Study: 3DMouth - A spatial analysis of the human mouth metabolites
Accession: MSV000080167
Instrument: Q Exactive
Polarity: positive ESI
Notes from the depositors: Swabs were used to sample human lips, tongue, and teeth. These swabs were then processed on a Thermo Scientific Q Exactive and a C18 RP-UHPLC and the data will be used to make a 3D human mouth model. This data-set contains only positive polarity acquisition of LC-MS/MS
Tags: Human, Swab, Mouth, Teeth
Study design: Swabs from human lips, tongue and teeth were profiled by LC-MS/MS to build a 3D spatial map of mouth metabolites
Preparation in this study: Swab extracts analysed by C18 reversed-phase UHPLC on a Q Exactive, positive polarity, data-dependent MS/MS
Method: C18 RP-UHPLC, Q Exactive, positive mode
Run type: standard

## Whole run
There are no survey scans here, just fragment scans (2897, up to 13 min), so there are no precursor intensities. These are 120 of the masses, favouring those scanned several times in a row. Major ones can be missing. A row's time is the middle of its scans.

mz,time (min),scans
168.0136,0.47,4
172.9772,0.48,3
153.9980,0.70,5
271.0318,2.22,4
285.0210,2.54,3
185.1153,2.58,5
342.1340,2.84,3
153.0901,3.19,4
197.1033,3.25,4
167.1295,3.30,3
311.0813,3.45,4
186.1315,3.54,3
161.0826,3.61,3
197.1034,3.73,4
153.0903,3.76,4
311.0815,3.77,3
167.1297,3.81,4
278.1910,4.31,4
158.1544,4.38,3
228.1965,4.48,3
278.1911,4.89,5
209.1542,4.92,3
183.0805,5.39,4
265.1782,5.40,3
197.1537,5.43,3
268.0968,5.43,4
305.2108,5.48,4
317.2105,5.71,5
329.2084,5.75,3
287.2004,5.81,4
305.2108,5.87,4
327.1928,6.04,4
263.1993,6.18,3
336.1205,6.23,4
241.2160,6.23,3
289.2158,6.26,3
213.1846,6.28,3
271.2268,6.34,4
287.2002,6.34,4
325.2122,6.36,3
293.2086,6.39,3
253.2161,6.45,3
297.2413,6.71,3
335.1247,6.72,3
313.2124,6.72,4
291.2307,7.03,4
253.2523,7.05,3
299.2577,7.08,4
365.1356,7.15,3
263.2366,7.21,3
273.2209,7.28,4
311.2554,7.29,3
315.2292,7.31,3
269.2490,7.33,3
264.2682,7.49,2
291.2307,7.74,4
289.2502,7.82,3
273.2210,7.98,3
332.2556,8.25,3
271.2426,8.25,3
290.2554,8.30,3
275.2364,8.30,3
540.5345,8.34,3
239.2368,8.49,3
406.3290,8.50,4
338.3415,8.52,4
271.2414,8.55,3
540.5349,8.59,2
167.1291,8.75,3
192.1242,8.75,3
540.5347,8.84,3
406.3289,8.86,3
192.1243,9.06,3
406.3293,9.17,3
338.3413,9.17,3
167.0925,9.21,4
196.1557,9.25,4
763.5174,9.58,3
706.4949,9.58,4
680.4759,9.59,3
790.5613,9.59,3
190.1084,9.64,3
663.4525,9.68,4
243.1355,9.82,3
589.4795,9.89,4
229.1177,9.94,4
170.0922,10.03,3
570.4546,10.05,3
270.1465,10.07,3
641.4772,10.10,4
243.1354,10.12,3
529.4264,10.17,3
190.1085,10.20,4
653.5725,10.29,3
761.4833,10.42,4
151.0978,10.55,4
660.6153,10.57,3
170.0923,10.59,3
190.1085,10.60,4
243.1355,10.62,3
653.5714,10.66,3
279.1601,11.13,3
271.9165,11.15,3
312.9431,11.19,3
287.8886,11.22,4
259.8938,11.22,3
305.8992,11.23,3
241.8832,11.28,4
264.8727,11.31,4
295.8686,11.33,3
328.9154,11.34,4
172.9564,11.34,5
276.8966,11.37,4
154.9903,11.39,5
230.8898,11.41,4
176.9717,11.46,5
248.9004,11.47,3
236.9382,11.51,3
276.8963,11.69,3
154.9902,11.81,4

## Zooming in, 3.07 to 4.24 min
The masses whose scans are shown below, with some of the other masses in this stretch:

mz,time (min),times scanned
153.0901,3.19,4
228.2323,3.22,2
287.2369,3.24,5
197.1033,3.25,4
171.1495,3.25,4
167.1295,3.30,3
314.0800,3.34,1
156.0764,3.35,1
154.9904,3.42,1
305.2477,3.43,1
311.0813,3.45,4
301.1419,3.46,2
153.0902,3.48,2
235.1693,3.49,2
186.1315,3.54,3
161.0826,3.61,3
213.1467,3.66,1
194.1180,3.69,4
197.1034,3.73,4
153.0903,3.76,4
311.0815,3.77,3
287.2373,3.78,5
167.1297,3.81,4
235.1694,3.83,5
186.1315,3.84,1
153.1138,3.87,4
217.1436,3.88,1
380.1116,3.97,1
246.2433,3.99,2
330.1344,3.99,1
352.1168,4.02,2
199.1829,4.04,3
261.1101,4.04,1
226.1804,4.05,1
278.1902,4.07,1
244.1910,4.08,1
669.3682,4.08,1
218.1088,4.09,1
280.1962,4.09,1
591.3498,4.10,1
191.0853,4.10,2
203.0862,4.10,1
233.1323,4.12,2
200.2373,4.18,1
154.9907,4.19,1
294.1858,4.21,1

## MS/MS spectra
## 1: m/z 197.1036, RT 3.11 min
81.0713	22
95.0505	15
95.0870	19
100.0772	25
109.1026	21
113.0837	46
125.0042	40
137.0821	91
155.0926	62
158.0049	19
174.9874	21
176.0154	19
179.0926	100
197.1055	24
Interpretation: Ion C8H13N4O2+, likely [M+H]+ of C8H12N4O2; structure open.
Assigned peaks: 95.0505 C6H7O+; 137.0821 C6H9N4+; 155.0926 C6H11N4O+; 179.0926 C8H11N4O+; 197.1055 C8H13N4O2+ precursor

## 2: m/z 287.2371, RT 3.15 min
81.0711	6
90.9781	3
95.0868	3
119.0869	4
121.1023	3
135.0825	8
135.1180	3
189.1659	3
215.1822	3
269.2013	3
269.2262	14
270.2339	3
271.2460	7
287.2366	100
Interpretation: Composition C20H31O+; not identified further.

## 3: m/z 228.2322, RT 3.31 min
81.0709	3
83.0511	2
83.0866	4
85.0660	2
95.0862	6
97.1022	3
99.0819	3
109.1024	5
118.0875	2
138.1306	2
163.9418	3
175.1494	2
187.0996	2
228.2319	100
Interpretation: Composition C14H30NO+; not identified further.
Assigned peaks: 81.0709 C6H9+; 83.0866 C6H11+; 85.0660 C5H9O+; 95.0862 C7H11+; 97.1022 C7H13+; 109.1024 C8H13+; 228.2319 C14H30NO+ precursor

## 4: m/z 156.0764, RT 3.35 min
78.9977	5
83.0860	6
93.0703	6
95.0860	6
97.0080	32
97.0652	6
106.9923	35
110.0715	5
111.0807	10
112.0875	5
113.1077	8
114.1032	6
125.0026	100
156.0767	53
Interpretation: Small ions: 112.0875 C5H10N3+, 111.0807 C7H11O+, 110.0715 C5H8N3+.

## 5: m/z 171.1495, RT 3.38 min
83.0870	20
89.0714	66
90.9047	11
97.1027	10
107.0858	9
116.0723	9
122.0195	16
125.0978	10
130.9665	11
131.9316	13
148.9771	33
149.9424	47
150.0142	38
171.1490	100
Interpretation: Ion C9H19N2O+, likely [M+H]+ of C9H18N2O; structure open.

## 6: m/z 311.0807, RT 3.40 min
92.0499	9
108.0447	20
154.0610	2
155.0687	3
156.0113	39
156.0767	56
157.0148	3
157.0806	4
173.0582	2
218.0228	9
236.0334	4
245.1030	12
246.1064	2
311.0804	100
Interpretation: Sulfadimethoxine, C12H14N4O4S, [M+H]+, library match (level 2). SMILES COc1cc(NS(=O)(=O)c2ccc(N)cc2)nc(OC)n1 Ambiguous: Sulfadoxine (COc1ncnc(NS(=O)(=O)c2ccc(N)cc2)c1OC) fits too.
Assigned peaks: 92.0499 C6H6N+; 108.0447 C6H6NO+; 154.0610 C6H8N3O2+; 156.0113 C6H6NO2S+; 156.0767 C6H10N3O2+; 311.0804 C12H15N4O4S+ precursor

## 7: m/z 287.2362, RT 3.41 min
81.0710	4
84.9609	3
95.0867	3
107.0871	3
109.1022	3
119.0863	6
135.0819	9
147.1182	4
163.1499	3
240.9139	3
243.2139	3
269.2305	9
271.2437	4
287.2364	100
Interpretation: Composition C20H31O+; not identified further.

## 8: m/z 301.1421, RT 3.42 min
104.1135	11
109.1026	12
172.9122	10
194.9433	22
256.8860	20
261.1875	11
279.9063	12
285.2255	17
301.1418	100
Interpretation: Best ion formula, uncertain: C16H22NaO4+. This ion alone may not settle the call.

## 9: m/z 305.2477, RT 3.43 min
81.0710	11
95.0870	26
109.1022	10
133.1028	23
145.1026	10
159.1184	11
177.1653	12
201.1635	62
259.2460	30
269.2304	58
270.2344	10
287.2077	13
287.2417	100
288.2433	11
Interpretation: Small ions: 109.1022 C8H13+.

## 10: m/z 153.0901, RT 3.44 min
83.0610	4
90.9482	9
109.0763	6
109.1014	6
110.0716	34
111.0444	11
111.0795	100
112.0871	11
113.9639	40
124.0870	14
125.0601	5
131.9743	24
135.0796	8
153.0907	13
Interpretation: Mass differences fit C2H2O to 111.0795, C3H6 to 111.0444. Small ions: 125.0601 C7H9O2+, 124.0870 C6H10N3+, 112.0871 C5H10N3+, 111.0444 C6H7O2+, 110.0716 C5H8N3+, 109.1014 C8H13+, 109.0763 C6H9N2+.

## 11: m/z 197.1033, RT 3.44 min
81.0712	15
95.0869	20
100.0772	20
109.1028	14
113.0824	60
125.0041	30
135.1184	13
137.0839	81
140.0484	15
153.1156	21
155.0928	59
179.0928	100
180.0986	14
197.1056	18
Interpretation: Ion C8H13N4O2+, likely [M+H]+ of C8H12N4O2; structure open.

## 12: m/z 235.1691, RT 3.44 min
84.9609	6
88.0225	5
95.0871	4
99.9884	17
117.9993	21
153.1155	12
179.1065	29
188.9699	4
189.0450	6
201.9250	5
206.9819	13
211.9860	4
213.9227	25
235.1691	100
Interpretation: Best ion formula, uncertain: C15H23O2+. The call may need more than this one scan.

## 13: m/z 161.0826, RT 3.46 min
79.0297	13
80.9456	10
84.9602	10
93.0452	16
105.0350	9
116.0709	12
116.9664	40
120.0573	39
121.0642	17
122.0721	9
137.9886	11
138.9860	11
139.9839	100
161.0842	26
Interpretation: Composition C8H9N4+; not identified further. Possibly formed in the source. Some main peaks are unassigned, so the spectrum may be mixed.

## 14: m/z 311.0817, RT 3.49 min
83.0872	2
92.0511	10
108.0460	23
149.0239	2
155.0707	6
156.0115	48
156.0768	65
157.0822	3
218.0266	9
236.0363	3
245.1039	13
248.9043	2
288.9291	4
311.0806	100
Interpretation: [M+H]+ of Sulfadimethoxine (C12H14N4O4S); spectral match. COc1cc(NS(=O)(=O)c2ccc(N)cc2)nc(OC)n1 Alternative with the same formula: Sulfadoxine (COc1ncnc(NS(=O)(=O)c2ccc(N)cc2)c1OC).
Assigned peaks: 155.0707 C8H11O3+; 156.0115 C6H6NO2S+; 156.0768 C6H10N3O2+; 218.0266 C9H6N4OS+•; 245.1039 C12H13N4O2+; 311.0806 C12H15N4O4S+ precursor

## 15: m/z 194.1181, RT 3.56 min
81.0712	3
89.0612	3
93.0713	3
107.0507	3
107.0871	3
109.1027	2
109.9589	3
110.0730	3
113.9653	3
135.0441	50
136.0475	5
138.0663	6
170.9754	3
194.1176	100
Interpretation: Composition C11H16NO2+; not identified further.
Assigned peaks: 135.0441 C8H7O2+; 194.1176 C11H16NO2+ precursor

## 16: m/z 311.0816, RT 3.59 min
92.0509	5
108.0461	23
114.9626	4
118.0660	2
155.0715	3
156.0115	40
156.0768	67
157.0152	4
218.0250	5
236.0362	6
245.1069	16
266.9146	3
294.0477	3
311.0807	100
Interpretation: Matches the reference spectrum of Sulfadimethoxine. Formula C12H14N4O4S, ion [M+H]+, structure COc1cc(NS(=O)(=O)c2ccc(N)cc2)nc(OC)n1. Isomers are not excluded.
Assigned peaks: 155.0715 C8H11O3+; 156.0115 C6H6NO2S+ (*S(=O)(=O)c1ccc(N)cc1); 156.0768 C6H10N3O2+ (*Nc1cc(OC)nc(OC)n1); 311.0807 C12H15N4O4S+ precursor

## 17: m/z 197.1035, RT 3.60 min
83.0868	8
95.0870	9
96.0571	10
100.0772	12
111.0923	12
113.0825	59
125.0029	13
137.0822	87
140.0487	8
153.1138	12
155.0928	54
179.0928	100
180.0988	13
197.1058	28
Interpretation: Ion C8H13N4O2+, likely [M+H]+ of C8H12N4O2; structure open.
Assigned peaks: 83.0868 C6H11+; 111.0923 C6H11N2+; 113.0825 C4H9N4+; 137.0822 C6H9N4+; 153.1138 C7H13N4+; 155.0928 C6H11N4O+; 179.0928 C8H11N4O+; 197.1058 C8H13N4O2+ precursor

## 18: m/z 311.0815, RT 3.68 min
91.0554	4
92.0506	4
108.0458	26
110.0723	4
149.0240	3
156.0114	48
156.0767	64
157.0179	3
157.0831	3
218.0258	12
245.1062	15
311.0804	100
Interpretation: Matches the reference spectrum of Sulfadimethoxine. Formula C12H14N4O4S, ion [M+H]+, structure COc1cc(NS(=O)(=O)c2ccc(N)cc2)nc(OC)n1.
Assigned peaks: 156.0114 C6H6NO2S+ (*S(=O)(=O)c1ccc(N)cc1); 156.0767 C6H10N3O2+ (*Nc1cc(OC)nc(OC)n1); 218.0258 C9H6N4OS+•; 311.0804 C12H15N4O4S+ precursor

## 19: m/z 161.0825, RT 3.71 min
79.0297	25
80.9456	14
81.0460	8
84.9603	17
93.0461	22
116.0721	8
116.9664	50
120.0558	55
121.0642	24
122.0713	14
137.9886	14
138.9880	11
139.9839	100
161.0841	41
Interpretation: Composition C8H9N4+; not identified further. Some main peaks are unassigned, so the spectrum may be mixed.

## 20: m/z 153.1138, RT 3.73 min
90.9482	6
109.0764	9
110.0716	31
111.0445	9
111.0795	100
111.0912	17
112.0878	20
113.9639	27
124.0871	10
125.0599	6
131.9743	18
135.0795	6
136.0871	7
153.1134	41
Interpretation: Composition C7H13N4+; not identified further.
Assigned peaks: 109.0764 C6H9N2+; 110.0716 C5H8N3+; 111.0912 C6H11N2+; 112.0878 C5H10N3+; 124.0871 C6H10N3+; 136.0871 C7H10N3+; 153.1134 C7H13N4+ precursor

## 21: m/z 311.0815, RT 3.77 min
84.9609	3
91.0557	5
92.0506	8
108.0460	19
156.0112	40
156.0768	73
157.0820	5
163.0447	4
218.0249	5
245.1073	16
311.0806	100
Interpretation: Sulfadimethoxine, C12H14N4O4S, [M+H]+, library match (level 2). SMILES O(C)c1cc(NS(=O)(=O)c2ccc(N)cc2)nc(OC)n1.
Assigned peaks: 156.0112 C6H6NO2S+ (*S(=O)(=O)c1ccc(N)cc1); 156.0768 C6H10N3O2+ (*Nc1cc(OC)nc(OC)n1); 311.0806 C12H15N4O4S+ precursor

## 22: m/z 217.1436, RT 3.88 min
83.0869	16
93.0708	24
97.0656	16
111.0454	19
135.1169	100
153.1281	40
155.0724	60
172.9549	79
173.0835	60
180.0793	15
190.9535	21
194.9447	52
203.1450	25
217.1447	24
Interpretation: Best ion formula, uncertain: C11H21O4+. This ion alone may not settle the call.

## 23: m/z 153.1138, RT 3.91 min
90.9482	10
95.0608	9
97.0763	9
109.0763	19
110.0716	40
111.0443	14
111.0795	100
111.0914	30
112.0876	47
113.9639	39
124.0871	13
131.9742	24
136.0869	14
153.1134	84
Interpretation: Composition C7H13N4+; not identified further.
Assigned peaks: 95.0608 C5H7N2+; 97.0763 C5H9N2+; 109.0763 C6H9N2+; 110.0716 C5H8N3+; 111.0914 C6H11N2+; 112.0876 C5H10N3+; 124.0871 C6H10N3+; 136.0869 C7H10N3+; 153.1134 C7H13N4+ precursor

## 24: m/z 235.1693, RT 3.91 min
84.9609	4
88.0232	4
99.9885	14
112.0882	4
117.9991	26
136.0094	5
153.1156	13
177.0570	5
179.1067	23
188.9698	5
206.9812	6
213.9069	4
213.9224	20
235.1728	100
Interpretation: Mass differences fit C4H8 to 179.1067.

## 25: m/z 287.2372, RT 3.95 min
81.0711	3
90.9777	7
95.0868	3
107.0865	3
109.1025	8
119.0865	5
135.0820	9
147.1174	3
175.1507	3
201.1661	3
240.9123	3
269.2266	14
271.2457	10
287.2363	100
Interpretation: Composition C20H31O+; not identified further.
Assigned peaks: 81.0711 C6H9+; 95.0868 C7H11+; 107.0865 C8H11+; 109.1025 C8H13+; 119.0865 C9H11+; 147.1174 C11H15+; 269.2266 C20H29+; 287.2363 C20H31O+ precursor

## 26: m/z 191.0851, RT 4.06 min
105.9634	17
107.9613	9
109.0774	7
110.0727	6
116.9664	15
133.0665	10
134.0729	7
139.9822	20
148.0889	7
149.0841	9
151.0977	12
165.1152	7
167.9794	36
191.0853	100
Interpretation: Best ion formula, uncertain: C15H11+. Possibly formed in the source. Some main peaks are unassigned, so the spectrum may be mixed.

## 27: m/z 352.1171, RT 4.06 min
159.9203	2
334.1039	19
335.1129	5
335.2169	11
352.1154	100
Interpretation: Best ion formula, uncertain: C18H19NNaO5+. A better scan would help confirm this.

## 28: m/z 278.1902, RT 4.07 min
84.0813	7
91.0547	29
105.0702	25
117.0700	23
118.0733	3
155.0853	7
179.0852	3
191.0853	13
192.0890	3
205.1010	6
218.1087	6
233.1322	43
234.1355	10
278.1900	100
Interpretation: Composition C20H24N+; not identified further.
Assigned peaks: 84.0813 C5H10N+; 91.0547 C7H7+; 105.0702 C8H9+; 117.0700 C9H9+; 155.0853 C12H11+; 191.0853 C15H11+; 278.1900 C20H24N+ precursor

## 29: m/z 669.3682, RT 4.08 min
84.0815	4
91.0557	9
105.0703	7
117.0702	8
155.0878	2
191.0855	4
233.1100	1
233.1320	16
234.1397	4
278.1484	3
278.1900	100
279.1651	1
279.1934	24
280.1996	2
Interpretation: Composition C42H50N2NaO4+; not identified further.
Assigned peaks: 105.0703 C8H9+; 117.0702 C9H9+; 191.0855 C15H11+; 278.1900 C18H25NNa+
Ranked candidates for C21H25NO2 [2M+Na]+: CN(C)CCCC1(OC=O)c2ccccc2CCc2ccccc21 (in silico) (15%); something else (85%)

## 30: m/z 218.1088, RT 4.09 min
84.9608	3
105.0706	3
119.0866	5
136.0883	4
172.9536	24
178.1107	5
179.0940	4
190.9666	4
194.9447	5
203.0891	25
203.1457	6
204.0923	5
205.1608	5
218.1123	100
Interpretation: No annotation.

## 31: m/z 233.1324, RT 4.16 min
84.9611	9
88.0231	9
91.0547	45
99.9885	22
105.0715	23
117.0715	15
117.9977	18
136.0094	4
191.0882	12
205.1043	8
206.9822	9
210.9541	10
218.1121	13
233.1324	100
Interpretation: Composition C18H17+; not identified further. A better scan would help confirm this.

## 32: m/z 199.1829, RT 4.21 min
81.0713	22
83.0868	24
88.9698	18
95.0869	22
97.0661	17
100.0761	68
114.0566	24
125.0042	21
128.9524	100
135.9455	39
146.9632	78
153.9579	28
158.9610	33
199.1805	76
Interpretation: Small ions: 100.0761 C5H10NO+.

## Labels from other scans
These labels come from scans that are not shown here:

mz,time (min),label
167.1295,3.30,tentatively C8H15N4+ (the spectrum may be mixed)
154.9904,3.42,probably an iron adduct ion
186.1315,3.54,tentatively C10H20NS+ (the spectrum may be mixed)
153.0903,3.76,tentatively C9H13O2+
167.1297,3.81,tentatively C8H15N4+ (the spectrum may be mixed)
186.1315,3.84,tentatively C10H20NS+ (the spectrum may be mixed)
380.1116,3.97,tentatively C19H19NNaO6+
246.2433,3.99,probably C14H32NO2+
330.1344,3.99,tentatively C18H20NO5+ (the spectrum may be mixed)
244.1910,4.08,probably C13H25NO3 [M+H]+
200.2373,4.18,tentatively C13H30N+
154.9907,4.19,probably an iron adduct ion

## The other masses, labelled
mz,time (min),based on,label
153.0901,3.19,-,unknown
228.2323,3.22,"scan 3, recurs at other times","C14H30NO+ (perhaps background, or a peak's tail)"
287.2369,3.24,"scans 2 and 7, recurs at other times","probably C20H31O+ (perhaps background, or a peak's tail)"
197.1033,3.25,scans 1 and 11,probably C8H12N4O2 [M+H]+
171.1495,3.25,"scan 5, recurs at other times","probably C9H18N2O [M+H]+ (perhaps background, or a peak's tail)"
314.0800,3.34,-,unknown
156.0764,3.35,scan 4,unknown
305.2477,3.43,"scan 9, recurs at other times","unknown (perhaps background, or a peak's tail)"
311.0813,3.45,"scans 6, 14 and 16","putatively Sulfadimethoxine or an isomer, C12H14N4O4S [M+H]+, often an added standard"
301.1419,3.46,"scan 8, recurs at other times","tentatively C16H22NaO4+ (perhaps background, or a peak's tail)"
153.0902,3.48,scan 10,unknown
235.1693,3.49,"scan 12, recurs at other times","tentatively C15H23O2+ (perhaps background, or a peak's tail)"
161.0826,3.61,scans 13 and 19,probably C8H9N4+ (the spectrum may be mixed)
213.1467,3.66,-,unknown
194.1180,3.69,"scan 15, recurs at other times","C11H16NO2+ (perhaps background, or a peak's tail)"
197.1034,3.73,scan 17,probably C8H12N4O2 [M+H]+
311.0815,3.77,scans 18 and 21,"putatively Sulfadimethoxine, C12H14N4O4S [M+H]+, often an added standard"
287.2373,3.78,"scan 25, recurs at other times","C20H31O+ (perhaps background, or a peak's tail)"
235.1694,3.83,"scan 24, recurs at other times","unknown (perhaps background, or a peak's tail)"
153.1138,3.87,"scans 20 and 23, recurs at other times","C7H13N4+ (perhaps background, or a peak's tail)"
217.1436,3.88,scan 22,tentatively C11H21O4+
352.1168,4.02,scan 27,tentatively C18H19NNaO5+
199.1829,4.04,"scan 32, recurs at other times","unknown (perhaps background, or a peak's tail)"
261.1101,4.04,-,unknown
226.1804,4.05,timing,probably [M+H-H2O]+ of the molecule that gives 244.1910 (C13H25NO3)
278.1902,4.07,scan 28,C20H24N+
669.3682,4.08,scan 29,C42H50N2NaO4+
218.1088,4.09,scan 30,unknown
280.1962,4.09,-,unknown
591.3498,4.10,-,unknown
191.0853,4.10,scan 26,tentatively C15H11+ (the spectrum may be mixed)
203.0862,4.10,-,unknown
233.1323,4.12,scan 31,probably C18H17+
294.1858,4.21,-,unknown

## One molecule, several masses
- At 4.08 min, 2 masses probably come from one molecule, C13H25NO3: 244.1910 [M+H]+ and 226.1804 [M+H-H2O]+.